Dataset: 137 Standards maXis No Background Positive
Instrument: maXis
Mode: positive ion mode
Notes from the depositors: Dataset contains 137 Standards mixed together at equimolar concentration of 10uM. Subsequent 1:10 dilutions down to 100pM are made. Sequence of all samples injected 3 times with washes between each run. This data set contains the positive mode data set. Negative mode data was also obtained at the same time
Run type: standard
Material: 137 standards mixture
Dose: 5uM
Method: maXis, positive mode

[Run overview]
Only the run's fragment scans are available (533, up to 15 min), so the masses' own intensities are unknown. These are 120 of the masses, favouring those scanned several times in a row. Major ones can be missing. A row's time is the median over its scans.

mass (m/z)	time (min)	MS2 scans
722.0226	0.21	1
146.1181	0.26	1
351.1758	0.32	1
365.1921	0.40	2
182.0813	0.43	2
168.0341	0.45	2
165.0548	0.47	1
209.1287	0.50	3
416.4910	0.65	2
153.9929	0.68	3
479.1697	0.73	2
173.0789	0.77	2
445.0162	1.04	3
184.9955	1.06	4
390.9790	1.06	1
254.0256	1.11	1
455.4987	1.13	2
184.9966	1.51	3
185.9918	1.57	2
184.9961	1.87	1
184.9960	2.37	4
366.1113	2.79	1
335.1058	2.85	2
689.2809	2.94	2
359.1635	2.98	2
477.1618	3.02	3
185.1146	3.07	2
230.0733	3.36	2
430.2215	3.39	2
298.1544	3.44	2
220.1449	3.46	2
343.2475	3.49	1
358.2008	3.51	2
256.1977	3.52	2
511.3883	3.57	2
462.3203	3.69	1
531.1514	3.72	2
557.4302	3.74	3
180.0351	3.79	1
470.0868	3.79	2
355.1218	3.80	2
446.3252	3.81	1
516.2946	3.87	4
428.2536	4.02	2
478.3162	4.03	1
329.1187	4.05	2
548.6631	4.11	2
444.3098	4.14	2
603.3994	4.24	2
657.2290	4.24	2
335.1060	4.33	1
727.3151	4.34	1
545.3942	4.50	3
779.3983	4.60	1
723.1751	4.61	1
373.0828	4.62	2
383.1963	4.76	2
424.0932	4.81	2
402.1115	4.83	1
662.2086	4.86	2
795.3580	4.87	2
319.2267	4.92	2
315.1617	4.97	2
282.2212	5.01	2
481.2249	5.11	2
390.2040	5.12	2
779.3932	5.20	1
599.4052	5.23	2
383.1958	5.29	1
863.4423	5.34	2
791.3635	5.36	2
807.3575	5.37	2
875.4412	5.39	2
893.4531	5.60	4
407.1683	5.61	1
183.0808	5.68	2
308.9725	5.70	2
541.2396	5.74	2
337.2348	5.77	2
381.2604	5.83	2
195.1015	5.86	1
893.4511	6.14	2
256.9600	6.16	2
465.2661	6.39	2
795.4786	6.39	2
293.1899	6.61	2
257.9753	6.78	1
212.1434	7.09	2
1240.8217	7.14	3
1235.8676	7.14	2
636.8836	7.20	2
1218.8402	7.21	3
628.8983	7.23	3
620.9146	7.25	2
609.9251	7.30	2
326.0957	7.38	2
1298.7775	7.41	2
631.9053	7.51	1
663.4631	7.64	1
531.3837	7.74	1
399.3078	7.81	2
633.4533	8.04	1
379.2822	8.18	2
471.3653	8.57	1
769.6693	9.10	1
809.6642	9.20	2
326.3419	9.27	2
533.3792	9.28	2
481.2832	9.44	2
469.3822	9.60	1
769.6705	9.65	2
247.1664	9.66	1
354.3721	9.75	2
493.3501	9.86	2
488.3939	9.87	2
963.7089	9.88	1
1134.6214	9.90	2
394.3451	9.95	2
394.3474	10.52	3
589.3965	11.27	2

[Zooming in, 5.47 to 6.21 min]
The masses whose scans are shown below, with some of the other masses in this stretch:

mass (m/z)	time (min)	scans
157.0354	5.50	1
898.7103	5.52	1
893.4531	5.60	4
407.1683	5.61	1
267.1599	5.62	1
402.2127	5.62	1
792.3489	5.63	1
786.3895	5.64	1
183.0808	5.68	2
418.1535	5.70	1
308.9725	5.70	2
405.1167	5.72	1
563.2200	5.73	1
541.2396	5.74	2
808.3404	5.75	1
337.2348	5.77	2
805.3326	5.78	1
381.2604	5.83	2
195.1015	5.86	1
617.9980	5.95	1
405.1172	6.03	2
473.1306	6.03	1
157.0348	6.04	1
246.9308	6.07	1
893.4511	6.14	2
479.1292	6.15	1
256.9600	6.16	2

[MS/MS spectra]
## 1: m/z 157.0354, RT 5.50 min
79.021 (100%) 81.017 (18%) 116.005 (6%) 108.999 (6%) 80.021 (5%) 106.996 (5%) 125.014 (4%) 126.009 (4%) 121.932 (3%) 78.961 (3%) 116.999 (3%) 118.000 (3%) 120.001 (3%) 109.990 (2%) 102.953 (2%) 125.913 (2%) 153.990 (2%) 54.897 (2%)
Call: Best ion formula, uncertain: C4H13O2S2+. The call may need more than this one scan.
Annotated peaks:
- 79.021: C2H7OS+

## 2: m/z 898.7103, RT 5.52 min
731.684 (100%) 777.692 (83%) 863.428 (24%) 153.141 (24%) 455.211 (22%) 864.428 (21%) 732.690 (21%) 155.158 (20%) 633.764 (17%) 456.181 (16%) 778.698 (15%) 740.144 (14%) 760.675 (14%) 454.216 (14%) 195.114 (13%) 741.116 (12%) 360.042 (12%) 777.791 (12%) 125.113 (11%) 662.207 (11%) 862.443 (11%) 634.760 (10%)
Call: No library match. No confident formula.

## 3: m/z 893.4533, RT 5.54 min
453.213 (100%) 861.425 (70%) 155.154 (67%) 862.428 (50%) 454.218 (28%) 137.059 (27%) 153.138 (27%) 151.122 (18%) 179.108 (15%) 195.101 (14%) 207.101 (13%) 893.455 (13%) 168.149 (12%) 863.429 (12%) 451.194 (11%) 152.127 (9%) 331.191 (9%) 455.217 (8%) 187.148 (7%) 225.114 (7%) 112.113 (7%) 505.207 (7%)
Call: [M+H]+ of C47H64N4O13; a weak lead is COC1C=COC2(C)Oc3c(C)c(O)c4c(O)c(c(C=NN5CCN(C6CCCC6)CC5)c(O)c4c3C2=O)NC(=O)C(CO)=CC=CC(C)C(O)C(C)C(O)C(C)C(OC(C)=O)C1C or something close to it. Likely class: Naphthofurans.
Annotated peaks:
- 112.113: C7H14N+
- 137.059: C8H9O2+
- 151.122: C9H15N2+
- 153.138: C9H17N2+
- 155.154: C9H19N2+
- 168.149: C9H18N3+
- 179.108: C11H15O2+
- 187.148: C14H19+
- 195.101: C11H15O3+
- 207.101: C12H15O3+
- 225.114: C13H13N4+
- 861.425: C46H61N4O12+
- 893.455: C47H65N4O13+ precursor
Candidates for C47H64N4O13 [M+H]+, with the chance of each:
- COC1C=COC2(C)Oc3c(C)c(O)c4c(O)c(c(C=NN5CCN(C6CCCC6)CC5)c(O)c4c3C2=O)NC(=O)C(CO)=CC=CC(C)C(O)C(C)C(O)C(C)C(OC(C)=O)C1C (0.05)
- COC1C=COC2(C)Oc3c(C)c(O)c4c(O)c(c(C=NN5CCN(C6CCCC6)CC5)c(O)c4c3C2=O)NC(=O)C(C)=CC=CC(CO)C(O)C(C)C(O)C(C)C(OC(C)=O)C1C (0.05)
- COC1C=COC2(C)Oc3c(C)c(O)c4c(O)c(c(C=NN5CCN(C6CCCC6)CC5)c(O)c4c3C2=O)NC(=O)C(C)=CC2OC2C(C)C(O)C(C)C(O)C(C)C(OC(C)=O)C1C (0.03)
- something else (0.87)

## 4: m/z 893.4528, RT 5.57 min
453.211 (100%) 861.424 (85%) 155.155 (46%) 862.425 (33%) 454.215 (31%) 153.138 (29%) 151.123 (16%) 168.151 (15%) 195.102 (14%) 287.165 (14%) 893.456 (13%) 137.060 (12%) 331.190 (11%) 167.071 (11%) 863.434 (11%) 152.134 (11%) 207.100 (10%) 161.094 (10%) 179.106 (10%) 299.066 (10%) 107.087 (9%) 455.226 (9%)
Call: [M+H]+ of C47H64N4O13; a weak lead is COC1C=COC2(C)Oc3c(C)c(O)c4c(O)c(c(C=NN5CCN(C6CCCC6)CC5)c(O)c4c3C2=O)NC(=O)C(CO)=CC=CC(C)C(O)C(C)C(O)C(C)C(OC(C)=O)C1C or something close to it.
Annotated peaks:
- 137.060: C8H9O2+
- 151.123: C9H15N2+
- 153.138: C9H17N2+
- 155.155: C9H19N2+
- 167.071: C9H11O3+
- 179.106: C11H15O2+
- 195.102: C11H15O3+
- 207.100: C12H15O3+
- 287.165: C18H23O3+
- 299.066: C15H11N2O5+
- 861.424: C46H61N4O12+
- 893.456: C47H65N4O13+ precursor
Candidates for C47H64N4O13 [M+H]+, with the chance of each:
- COC1C=COC2(C)Oc3c(C)c(O)c4c(O)c(c(C=NN5CCN(C6CCCC6)CC5)c(O)c4c3C2=O)NC(=O)C(CO)=CC=CC(C)C(O)C(C)C(O)C(C)C(OC(C)=O)C1C (0.05)
- COC1C=COC2(C)Oc3c(C)c(O)c4c(O)c(c(C=NN5CCN(C6CCCC6)CC5)c(O)c4c3C2=O)NC(=O)C(C)=CC=CC(CO)C(O)C(C)C(O)C(C)C(OC(C)=O)C1C (0.05)
- COC1C=COC2(C)Oc3c(C)c(O)c4c(O)c(c(C=NN5CCN(C6CCCC6)CC5)c(O)c4c3C2=O)NC(=O)C(C)=CC2OC2C(C)C(O)C(C)C(O)C(C)C(OC(C)=O)C1C (0.03)
- something else (0.87)

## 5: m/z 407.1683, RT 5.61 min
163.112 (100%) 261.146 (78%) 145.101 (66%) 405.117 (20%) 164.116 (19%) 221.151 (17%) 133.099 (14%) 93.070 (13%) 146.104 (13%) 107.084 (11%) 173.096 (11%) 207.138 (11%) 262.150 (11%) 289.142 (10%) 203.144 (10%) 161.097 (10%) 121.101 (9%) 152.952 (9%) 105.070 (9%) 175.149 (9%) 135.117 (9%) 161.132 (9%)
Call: Level 3: C19H28O8 | [M+Na]+ | Artesunate or isomer | CC1CCC2C(C)C(OC(=O)CCC(=O)O)OC3OC4(C)CCC1C32OO4. Compound class: Prenol lipids.
Annotated peaks:
- 93.070: C7H9+
- 105.070: C8H9+
- 121.101: C9H13+
- 135.117: C10H15+
- 145.101: C11H13+
- 161.097: C11H13O+
- 161.132: C12H17+
- 163.112: C11H15O+
- 173.096: C12H13O+
- 175.149: C13H19+
- 203.144: C14H19O+
- 207.138: C13H19O2+
- 221.151: C12H22NaO2+
- 261.146: C14H22NaO3+

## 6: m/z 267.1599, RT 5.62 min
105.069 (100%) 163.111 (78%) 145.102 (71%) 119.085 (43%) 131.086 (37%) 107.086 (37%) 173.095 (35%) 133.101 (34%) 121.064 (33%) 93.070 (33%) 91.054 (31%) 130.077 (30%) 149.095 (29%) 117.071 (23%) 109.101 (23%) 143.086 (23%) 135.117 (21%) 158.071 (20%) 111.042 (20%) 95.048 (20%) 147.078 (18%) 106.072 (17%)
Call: The ion is C15H23O4+.
Annotated peaks:
- 91.054: C7H7+
- 93.070: C7H9+
- 95.048: C6H7O+
- 105.069: C8H9+
- 107.086: C8H11+
- 109.101: C8H13+
- 117.071: C9H9+
- 119.085: C9H11+
- 121.064: C8H9O+
- 131.086: C10H11+
- 133.101: C10H13+
- 135.117: C10H15+
- 143.086: C11H11+
- 145.102: C11H13+
- 149.095: C10H13O+
- 163.111: C11H15O+
- 173.095: C12H13O+

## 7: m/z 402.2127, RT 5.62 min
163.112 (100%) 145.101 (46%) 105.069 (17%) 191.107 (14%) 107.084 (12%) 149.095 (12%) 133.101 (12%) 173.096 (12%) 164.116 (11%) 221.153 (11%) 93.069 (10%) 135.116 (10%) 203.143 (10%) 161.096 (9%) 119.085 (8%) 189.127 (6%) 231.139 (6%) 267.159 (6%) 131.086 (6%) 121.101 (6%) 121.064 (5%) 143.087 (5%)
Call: Appears at about the same time as scan 5, and the two masses fit one molecule, C19H28O8, as [M+Na]+ there and [M+NH4]+ here. Putatively Artesunate (C19H28O8, [M+NH4]+): CC1CCC2C(C)C(OC(=O)CCC(=O)O)OC3OC4(C)CCC1C32OO4. (Prenol lipids).
Annotated peaks:
- 93.069: C7H9+
- 105.069: C8H9+
- 107.084: C8H11+
- 119.085: C9H11+
- 121.064: C8H9O+
- 121.101: C9H13+
- 131.086: C10H11+
- 133.101: C10H13+
- 135.116: C10H15+
- 143.087: C11H11+
- 145.101: C11H13+
- 149.095: C10H13O+
- 161.096: C11H13O+
- 163.112: C11H15O+
- 173.096: C12H13O+
- 189.127: C13H17O+
- 191.107: C12H15O2+
- 203.143: C14H19O+
- 221.153: C14H21O2+
- 267.159: C15H23O4+

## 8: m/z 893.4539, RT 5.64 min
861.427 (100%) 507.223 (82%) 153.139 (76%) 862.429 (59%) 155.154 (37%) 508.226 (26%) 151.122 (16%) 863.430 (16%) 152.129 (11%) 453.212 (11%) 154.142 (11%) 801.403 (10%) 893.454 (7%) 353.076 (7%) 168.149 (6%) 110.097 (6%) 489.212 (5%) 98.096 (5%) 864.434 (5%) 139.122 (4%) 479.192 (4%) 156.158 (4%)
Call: [M+H]+ of C47H64N4O13; a weak lead is COC1C=COC2(C)Oc3c(C)c(O)c4c(O)c(c(C=NN5CCN(C6CCCC6)CC5)c(O)c4c3C2=O)NC(=O)C(C)=CC=CC(C)(O)C(O)C(C)C(O)C(C)C(OC(C)=O)C1C or something close to it. Likely class: Naphthofurans.
Annotated peaks:
- 98.096: C6H12N+
- 110.097: C7H12N+
- 139.122: C8H15N2+
- 151.122: C9H15N2+
- 153.139: C9H17N2+
- 155.154: C9H19N2+
- 168.149: C9H18N3+
- 801.403: C44H57N4O10+
- 861.427: C46H61N4O12+
- 893.454: C47H65N4O13+ precursor

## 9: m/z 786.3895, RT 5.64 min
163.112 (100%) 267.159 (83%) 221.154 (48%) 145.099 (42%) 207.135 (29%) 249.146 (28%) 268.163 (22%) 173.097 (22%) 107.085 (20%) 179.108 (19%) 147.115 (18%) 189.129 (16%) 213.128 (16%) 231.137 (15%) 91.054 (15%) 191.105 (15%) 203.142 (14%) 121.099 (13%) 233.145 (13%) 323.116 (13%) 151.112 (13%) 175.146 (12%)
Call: Comes out with scan 7, and the two masses fit one molecule, C19H28O8, as [M+NH4]+ there and [2M+NH4]+ here. Likely Artesunate, CC1CCC2C(C)C(OC(=O)CCC(=O)O)OC3OC4(C)CCC1C32OO4 or a close isomer (C19H28O8, [2M+NH4]+). Another ion of the same compound would help confirm this.
Annotated peaks:
- 91.054: C7H7+
- 107.085: C8H11+
- 151.112: C10H15O+
- 163.112: C11H15O+
- 173.097: C12H13O+
- 179.108: C11H15O2+
- 189.129: C13H17O+
- 191.105: C12H15O2+
- 203.142: C14H19O+
- 213.128: C15H17O+
- 221.154: C14H21O2+
- 231.137: C15H19O2+
- 267.159: C15H23O4+

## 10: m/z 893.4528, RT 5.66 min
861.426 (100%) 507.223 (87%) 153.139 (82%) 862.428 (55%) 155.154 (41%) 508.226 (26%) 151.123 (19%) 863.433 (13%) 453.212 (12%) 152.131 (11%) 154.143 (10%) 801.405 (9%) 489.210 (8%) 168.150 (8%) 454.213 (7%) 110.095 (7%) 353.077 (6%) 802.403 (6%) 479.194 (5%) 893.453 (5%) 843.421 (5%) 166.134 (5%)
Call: [M+H]+ of C47H64N4O13; a weak lead is COC1C=COC2(C)Oc3c(C)c(O)c4c(O)c(c(C=NN5CCN(C6CCCC6)CC5)c(O)c4c3C2=O)NC(=O)C(C)=CC=CC(C)(O)C(O)C(C)C(O)C(C)C(OC(C)=O)C1C or something close to it. Likely class: Naphthofurans.
Annotated peaks:
- 110.095: C7H12N+
- 151.123: C9H15N2+
- 153.139: C9H17N2+
- 155.154: C9H19N2+
- 166.134: C9H16N3+
- 168.150: C9H18N3+
- 801.405: C44H57N4O10+
- 843.421: C46H59N4O11+
- 861.426: C46H61N4O12+
- 893.453: C47H65N4O13+ precursor

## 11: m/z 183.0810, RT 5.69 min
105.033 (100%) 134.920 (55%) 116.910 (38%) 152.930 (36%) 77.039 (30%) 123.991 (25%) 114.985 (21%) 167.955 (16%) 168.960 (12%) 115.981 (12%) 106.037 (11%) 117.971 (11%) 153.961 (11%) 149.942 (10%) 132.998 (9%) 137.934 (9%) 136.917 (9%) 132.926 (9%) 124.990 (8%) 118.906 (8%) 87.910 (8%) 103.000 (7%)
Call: The ion is C13H11O+. This scan alone may not settle the call. Much of the strong signal is not assigned to this ion.

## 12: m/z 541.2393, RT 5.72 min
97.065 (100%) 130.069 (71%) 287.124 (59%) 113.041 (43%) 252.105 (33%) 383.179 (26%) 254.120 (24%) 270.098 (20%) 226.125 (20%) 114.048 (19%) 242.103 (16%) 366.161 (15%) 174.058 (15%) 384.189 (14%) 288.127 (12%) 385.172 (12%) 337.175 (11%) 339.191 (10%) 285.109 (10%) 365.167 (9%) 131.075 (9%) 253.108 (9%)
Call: Best ion formula, uncertain: C26H41N2O6S2+.
Annotated peaks:
- 97.065: C6H9O+
- 113.041: C6H9S+
- 130.069: C6H12NS+
- 174.058: C7H12NO2S+
- 226.125: C12H20NOS+
- 252.105: C13H18NO2S+
- 254.120: C13H20NO2S+
- 384.189: C16H34NO5S2+
- 385.172: C16H33O6S2+
Candidates for C26H40N2O6S2 [M+H]+, with the chance of each:
- CC1(C)CC1C(=O)NC(=CCCCCSSCCCCC=C(NC(=O)C1CC1(C)C)C(=O)O)C(=O)O (in silico) (0.20)
- something else (0.80)

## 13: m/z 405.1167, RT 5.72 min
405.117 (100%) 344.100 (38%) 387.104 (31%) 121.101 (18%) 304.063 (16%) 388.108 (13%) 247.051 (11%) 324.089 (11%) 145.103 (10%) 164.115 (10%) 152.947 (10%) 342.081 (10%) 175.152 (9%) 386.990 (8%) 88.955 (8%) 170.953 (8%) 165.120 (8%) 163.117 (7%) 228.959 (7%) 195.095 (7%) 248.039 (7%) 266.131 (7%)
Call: Tentatively Tosufloxacin, NC1CCN(c2nc3c(cc2F)c(=O)c(C(=O)O)cn3-c2ccc(F)cc2F)C1 (C19H15F3N4O3, [M+H]+). Likely class: Diazanaphthalenes.
Annotated peaks:
- 266.131: C16H16N3O+
- 344.100: C18H13F3N3O+
- 387.104: C19H14F3N4O2+
- 405.117: C19H16F3N4O3+ precursor
Candidates for C19H15F3N4O3 [M+H]+, with the chance of each:
- Tosufloxacin, NC1CCN(c2nc3c(cc2F)c(=O)c(C(=O)O)cn3-c2ccc(F)cc2F)C1 (0.56)
- something else (0.44)

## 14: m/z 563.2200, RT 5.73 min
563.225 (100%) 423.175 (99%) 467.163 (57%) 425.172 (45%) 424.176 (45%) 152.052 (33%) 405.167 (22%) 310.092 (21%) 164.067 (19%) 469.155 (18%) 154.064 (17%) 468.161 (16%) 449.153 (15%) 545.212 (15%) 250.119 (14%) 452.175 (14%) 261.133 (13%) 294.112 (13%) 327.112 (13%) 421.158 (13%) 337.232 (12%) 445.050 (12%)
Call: Best ion formula, uncertain: C26H40N2NaO6S2+. Another ion of the same compound would help confirm this.
Annotated peaks:
- 154.064: C11H8N+
- 164.067: C7H11NNaO2+
- 250.119: C15H17NNaO+
- 327.112: C16H20N2NaO2S+
- 545.212: C26H38N2NaO5S2+
- 563.225: C26H40N2NaO6S2+ precursor

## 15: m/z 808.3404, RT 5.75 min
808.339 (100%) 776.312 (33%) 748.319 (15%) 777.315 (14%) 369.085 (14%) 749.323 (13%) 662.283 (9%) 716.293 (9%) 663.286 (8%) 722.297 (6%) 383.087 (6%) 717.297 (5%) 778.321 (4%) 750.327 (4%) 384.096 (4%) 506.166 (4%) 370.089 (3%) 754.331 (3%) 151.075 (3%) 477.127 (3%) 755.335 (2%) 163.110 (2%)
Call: Rifaximin, COC1C=COC2(C)Oc3c(C)c(O)c4c(O)c(c5c(nc6cc(C)ccn65)c4c3C2=O)NC(=O)C(C)=CC=CC(C)C(O)C(C)C(O)C(C)C(OC(C)=O)C1C or a close isomer (C43H51N3O11, [M+Na]+).
Annotated peaks:
- 151.075: C9H11O2+
- 662.283: C37H41N3NaO7+
- 748.319: C41H47N3NaO9+
- 776.312: C42H47N3NaO10+
- 808.339: C43H51N3NaO11+ precursor
Candidates for C43H51N3O11 [M+Na]+, with the chance of each:
- Rifaximin, COC1C=COC2(C)Oc3c(C)c(O)c4c(O)c(c5c(nc6cc(C)ccn65)c4c3C2=O)NC(=O)C(C)=CC=CC(C)C(O)C(C)C(O)C(C)C(OC(C)=O)C1C (0.35)
- COC1C=COC2(C)Oc3c(C)c(O)c4c(c3C2=O)C(=N)C(Nc2ccccc2)=C(NC(=O)C(C)=CC=CC(C)C(O)C(C)C(O)C(C)C(OC(C)=O)C1C)C4=O (0.06)
- CCc1ccn2c(c1)nc1c3c4c5cc(O)c3c(O)c(c12)NC(=O)C(C)=CC=CC(C)C(O)C(C)C(O)C(C)C(OC(C)=O)C(C)C(OC)C=COC(C)(O5)C4=O (0.04)
- COC1C=COC2(C)Oc3c(C)c(O)c4c(O)c(c5c(nc6c(C)cccn65)c4c3C2=O)NC(=O)C(C)=CC=CC(C)C(O)C(C)C(O)C(C)C(OC(C)=O)C1C (0.03)
- something else (0.52)

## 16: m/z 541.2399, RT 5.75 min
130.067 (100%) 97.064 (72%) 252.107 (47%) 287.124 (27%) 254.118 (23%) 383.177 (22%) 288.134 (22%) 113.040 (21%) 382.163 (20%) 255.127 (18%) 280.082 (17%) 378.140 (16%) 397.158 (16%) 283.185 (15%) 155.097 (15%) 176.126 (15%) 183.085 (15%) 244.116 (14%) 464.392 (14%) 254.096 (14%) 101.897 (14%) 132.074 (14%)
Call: Best ion formula, uncertain: C26H41N2O6S2+. This scan alone may not settle the call.
Annotated peaks:
- 97.064: C6H9O+
- 113.040: C9H5+
- 244.116: C15H18NS+
- 254.096: C19H12N+
- 254.118: C16H16NO2+
- 255.127: C10H23O5S+
Candidates for C26H40N2O6S2 [M+H]+, with the chance of each:
- CC1(C)CC1C(=O)NC(=CCCCCSSCCCCC=C(NC(=O)C1CC1(C)C)C(=O)O)C(=O)O (in silico) (0.12)
- something else (0.88)

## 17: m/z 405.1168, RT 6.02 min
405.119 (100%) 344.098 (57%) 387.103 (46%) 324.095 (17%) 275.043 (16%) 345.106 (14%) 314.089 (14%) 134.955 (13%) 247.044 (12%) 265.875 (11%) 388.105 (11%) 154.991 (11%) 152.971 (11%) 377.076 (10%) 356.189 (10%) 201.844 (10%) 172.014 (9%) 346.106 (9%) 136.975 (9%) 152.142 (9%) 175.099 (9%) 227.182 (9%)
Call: Tentatively Tosufloxacin, NC1CCN(c2nc3c(cc2F)c(=O)c(C(=O)O)cn3-c2ccc(F)cc2F)C1 (C19H15F3N4O3, [M+H]+).
Annotated peaks:
- 314.089: C17H11F3N3+
- 344.098: C18H13F3N3O+
- 345.106: C18H15F2N2O3+
- 387.103: C19H14F3N4O2+
- 405.119: C19H16F3N4O3+ precursor
Candidates for C19H15F3N4O3 [M+H]+, with the chance of each:
- Tosufloxacin, NC1CCN(c2nc3c(cc2F)c(=O)c(C(=O)O)cn3-c2ccc(F)cc2F)C1 (0.56)
- something else (0.44)

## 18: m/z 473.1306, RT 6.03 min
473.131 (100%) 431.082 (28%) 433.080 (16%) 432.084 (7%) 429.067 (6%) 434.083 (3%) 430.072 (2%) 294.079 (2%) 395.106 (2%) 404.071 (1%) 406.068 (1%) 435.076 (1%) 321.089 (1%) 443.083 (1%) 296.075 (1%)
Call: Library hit: Clofazimine; C27H22Cl2N4; [M+H]+; c1cc(Cl)ccc1Nc1cc2nc3ccccc3n(-c3ccc(Cl)cc3)c-2cc1=NC(C)C. A positional isomer or stereoisomer could give the same spectrum. (Organoheterocyclic compounds > Diazanaphthalenes).
Annotated peaks:
- 404.071: C23H16Cl2N3+
- 429.067: C24H15Cl2N4+
- 431.082: C24H17Cl2N4+
- 443.083: C25H17Cl2N4+
- 473.131: C27H23Cl2N4+ precursor

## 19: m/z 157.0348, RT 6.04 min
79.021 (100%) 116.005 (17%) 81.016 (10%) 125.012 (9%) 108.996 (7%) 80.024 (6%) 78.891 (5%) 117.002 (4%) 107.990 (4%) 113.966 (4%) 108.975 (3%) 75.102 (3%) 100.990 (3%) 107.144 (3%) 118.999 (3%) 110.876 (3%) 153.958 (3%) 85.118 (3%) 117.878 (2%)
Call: The ion is C4H13O2S2+. This scan alone may not settle the call.
Annotated peaks:
- 79.021: C2H7OS+

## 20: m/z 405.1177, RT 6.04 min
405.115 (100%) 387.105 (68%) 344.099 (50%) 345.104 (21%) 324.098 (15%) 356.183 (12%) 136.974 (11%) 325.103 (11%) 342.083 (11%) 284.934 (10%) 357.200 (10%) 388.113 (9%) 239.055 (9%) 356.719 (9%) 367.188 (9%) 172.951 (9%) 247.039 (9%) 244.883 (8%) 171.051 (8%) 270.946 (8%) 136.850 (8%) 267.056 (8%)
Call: Tentatively Tosufloxacin, NC1CCN(c2nc3c(cc2F)c(=O)c(C(=O)O)cn3-c2ccc(F)cc2F)C1 (C19H15F3N4O3, [M+H]+). Likely class: Diazanaphthalenes.
Annotated peaks:
- 171.051: C5H7N4O3+
- 324.098: C15H13F3N3O2+
- 342.083: C18H11F3N3O+
- 344.099: C18H13F3N3O+
- 387.105: C19H14F3N4O2+
- 405.115: C19H16F3N4O3+ precursor
Candidates for C19H15F3N4O3 [M+H]+, with the chance of each:
- Tosufloxacin, NC1CCN(c2nc3c(cc2F)c(=O)c(C(=O)O)cn3-c2ccc(F)cc2F)C1 (0.56)
- NC1CCN(c2nc3c(-c4ccc(F)cc4F)cc(C(=O)O)c(=O)n3cc2F)C1 (0.03)
- something else (0.41)

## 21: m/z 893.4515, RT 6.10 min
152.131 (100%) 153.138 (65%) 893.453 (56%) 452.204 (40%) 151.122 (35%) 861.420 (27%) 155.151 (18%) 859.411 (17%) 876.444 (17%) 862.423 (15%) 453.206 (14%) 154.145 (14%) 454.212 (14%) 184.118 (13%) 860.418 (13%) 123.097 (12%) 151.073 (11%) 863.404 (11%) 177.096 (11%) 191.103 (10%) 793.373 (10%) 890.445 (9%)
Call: Best ion formula, uncertain: C47H65N4O13+. Likely class: Naphthofurans.
Annotated peaks:
- 151.122: C9H15N2+
- 153.138: C9H17N2+
- 191.103: C7H15N2O4+
- 454.212: C28H28N3O3+
- 859.411: C46H59N4O12+
- 863.404: C45H59N4O13+
- 893.453: C47H65N4O13+ precursor
Candidates for C47H64N4O13 [M+H]+, with the chance of each:
- COC1C=COC2(C)Oc3c(C)c(O)c4c(O)c(c(C=NN5CCN(C6CCCC6)CC5)c(O)c4c3C2=O)NC(=O)C(CO)=CC=CC(C)C(O)C(C)C(O)C(C)C(OC(C)=O)C1C (0.19)
- COC1C=COC2(C)Oc3c(C)c(O)c4c(O)c(c(C=NN5CCN(C6CCCC6)CC5)c(O)c4c3C2=O)NC(=O)C(C)=CC=CC(CO)C(O)C(C)C(O)C(C)C(OC(C)=O)C1C (0.09)
- COC1C=COC2(C)Oc3c(C)c(O)c4c(O)c(c(C=NN5CCN(C6CCCC6)CC5)c(O)c4c3C2=O)NC(=O)C(C)=CC=CC(C)C(O)C(CO)C(O)C(C)C(OC(C)=O)C1C (0.08)
- COC1C=COC2(C)Oc3c(C)c(O)c4c(O)c(c(C=NN5CCN(C6CCCC6)CC5)c(O)c4c3C2=O)NC(=O)C2(C)OC2C=CC(C)C(O)C(C)C(O)C(C)C(OC(C)=O)C1C (0.04)
- COC1C=COC2(C)Oc3c(C)c(O)c4c(O)c(c(C=NN5CCN(C6CCCC6)CC5)c(O)c4c3C2=O)NC(=O)C(C)=CC=CC(C)C(O)C(C)(O)C(O)C(C)C(OC(C)=O)C1C (0.04)
- something else (0.56)

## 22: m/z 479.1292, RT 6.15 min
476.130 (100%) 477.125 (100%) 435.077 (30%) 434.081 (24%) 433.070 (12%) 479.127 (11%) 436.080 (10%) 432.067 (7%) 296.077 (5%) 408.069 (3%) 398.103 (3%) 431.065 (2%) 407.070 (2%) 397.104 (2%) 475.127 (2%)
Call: Likely metal adduct ion.

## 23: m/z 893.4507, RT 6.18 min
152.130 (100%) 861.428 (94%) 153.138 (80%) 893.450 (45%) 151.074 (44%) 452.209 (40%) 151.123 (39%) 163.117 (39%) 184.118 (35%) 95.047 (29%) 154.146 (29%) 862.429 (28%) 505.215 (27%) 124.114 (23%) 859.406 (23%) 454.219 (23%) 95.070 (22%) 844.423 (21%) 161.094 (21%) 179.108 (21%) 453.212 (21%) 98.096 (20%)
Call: Best ion formula, uncertain: C47H65N4O13+.
Annotated peaks:
- 98.096: C6H12N+
- 151.074: C9H11O2+
- 151.123: C9H15N2+
- 153.138: C9H17N2+
- 179.108: C11H15O2+
- 859.406: C46H59N4O12+
- 861.428: C46H61N4O12+
- 893.450: C47H65N4O13+ precursor
Candidates for C47H64N4O13 [M+H]+, with the chance of each:
- COC1C=COC2(C)Oc3c(C)c(O)c4c(O)c(c(C=NN5CCN(C6CCCC6)CC5)c(O)c4c3C2=O)NC(=O)C(CO)=CC=CC(C)C(O)C(C)C(O)C(C)C(OC(C)=O)C1C (0.15)
- COC1C=COC2(C)Oc3c(C)c(O)c4c(O)c(c(C=NN5CCN(C6CCCC6)CC5)c(O)c4c3C2=O)NC(=O)C(C)=CC=CC(CO)C(O)C(C)C(O)C(C)C(OC(C)=O)C1C (0.10)
- COC1C=COC2(C)Oc3c(C)c(O)c4c(O)c(c(C=NN5CCN(C6CCCC6)CC5)c(O)c4c3C2=O)NC(=O)C(C)=CC=CC(C)C(O)C(C)C(O)C(C)C(OC(=O)CO)C1C (0.10)
- COC1C=COC2(C)Oc3c(C)c(O)c4c(O)c(c(C=NN5CCN(C6CCCC6)CC5)c(O)c4c3C2=O)NC(=O)C(C)=CC=CC(C)C(O)C(C)(O)C(O)C(C)C(OC(C)=O)C1C (0.04)
- COC1C=COC2(CO)Oc3c(C)c(O)c4c(O)c(c(C=NN5CCN(C6CCCC6)CC5)c(O)c4c3C2=O)NC(=O)C(C)=CC=CC(C)C(O)C(C)C(O)C(C)C(OC(C)=O)C1C (0.03)
- something else (0.58)

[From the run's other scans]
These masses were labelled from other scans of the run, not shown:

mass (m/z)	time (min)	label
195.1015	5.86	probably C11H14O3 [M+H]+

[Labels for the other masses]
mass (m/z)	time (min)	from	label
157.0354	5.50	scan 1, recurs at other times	tentatively C4H13O2S2+ (perhaps background, or a peak's tail)
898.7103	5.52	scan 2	not assigned
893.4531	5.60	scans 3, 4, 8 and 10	tentatively COC1C=COC2(C)Oc3c(C)c(O)c4c(O)c(c(C=NN5CCN(C6CCCC6)CC5)c(O)c4c3C2=O)NC(=O)C(CO)=CC=CC(C)C(O)C(C)C(O)C(C)C(OC(C)=O)C1C or an isomer, C47H64N4O13 [M+H]+
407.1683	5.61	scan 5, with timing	probably [M+Na]+ of the molecule that gives 402.2127 (putatively Artesunate)
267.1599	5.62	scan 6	C15H23O4+
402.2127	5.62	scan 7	putatively Artesunate, C19H28O8 [M+NH4]+
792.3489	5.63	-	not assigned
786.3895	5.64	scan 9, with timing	probably [2M+NH4]+ of the molecule that gives 402.2127 (putatively Artesunate)
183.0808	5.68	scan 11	probably C13H11O+ (the spectrum may be mixed)
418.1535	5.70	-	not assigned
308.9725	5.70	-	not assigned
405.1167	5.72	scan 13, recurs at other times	tentatively Tosufloxacin, C19H15F3N4O3 [M+H]+ (perhaps background, or a peak's tail)
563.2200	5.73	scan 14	tentatively C26H40N2NaO6S2+
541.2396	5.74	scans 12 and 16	tentatively C26H41N2O6S2+
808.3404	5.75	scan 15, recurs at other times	Rifaximin or an isomer, C43H51N3O11 [M+Na]+ (perhaps background, or a peak's tail)
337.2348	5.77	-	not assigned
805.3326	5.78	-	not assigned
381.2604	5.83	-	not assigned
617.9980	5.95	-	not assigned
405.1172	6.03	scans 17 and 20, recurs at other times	tentatively Tosufloxacin, C19H15F3N4O3 [M+H]+ (perhaps background, or a peak's tail)
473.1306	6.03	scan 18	putatively Clofazimine, C27H22Cl2N4 [M+H]+
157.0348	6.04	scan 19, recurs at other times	probably C4H13O2S2+ (perhaps background, or a peak's tail)
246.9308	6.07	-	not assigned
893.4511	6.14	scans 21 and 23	tentatively C47H65N4O13+
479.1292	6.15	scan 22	probably a metal adduct ion
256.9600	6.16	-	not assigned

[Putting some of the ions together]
- At 5.62 min, 3 masses probably come from one molecule, putatively Artesunate (C19H28O8): 402.2127 [M+NH4]+, 407.1683 [M+Na]+ and 786.3895 [2M+NH4]+.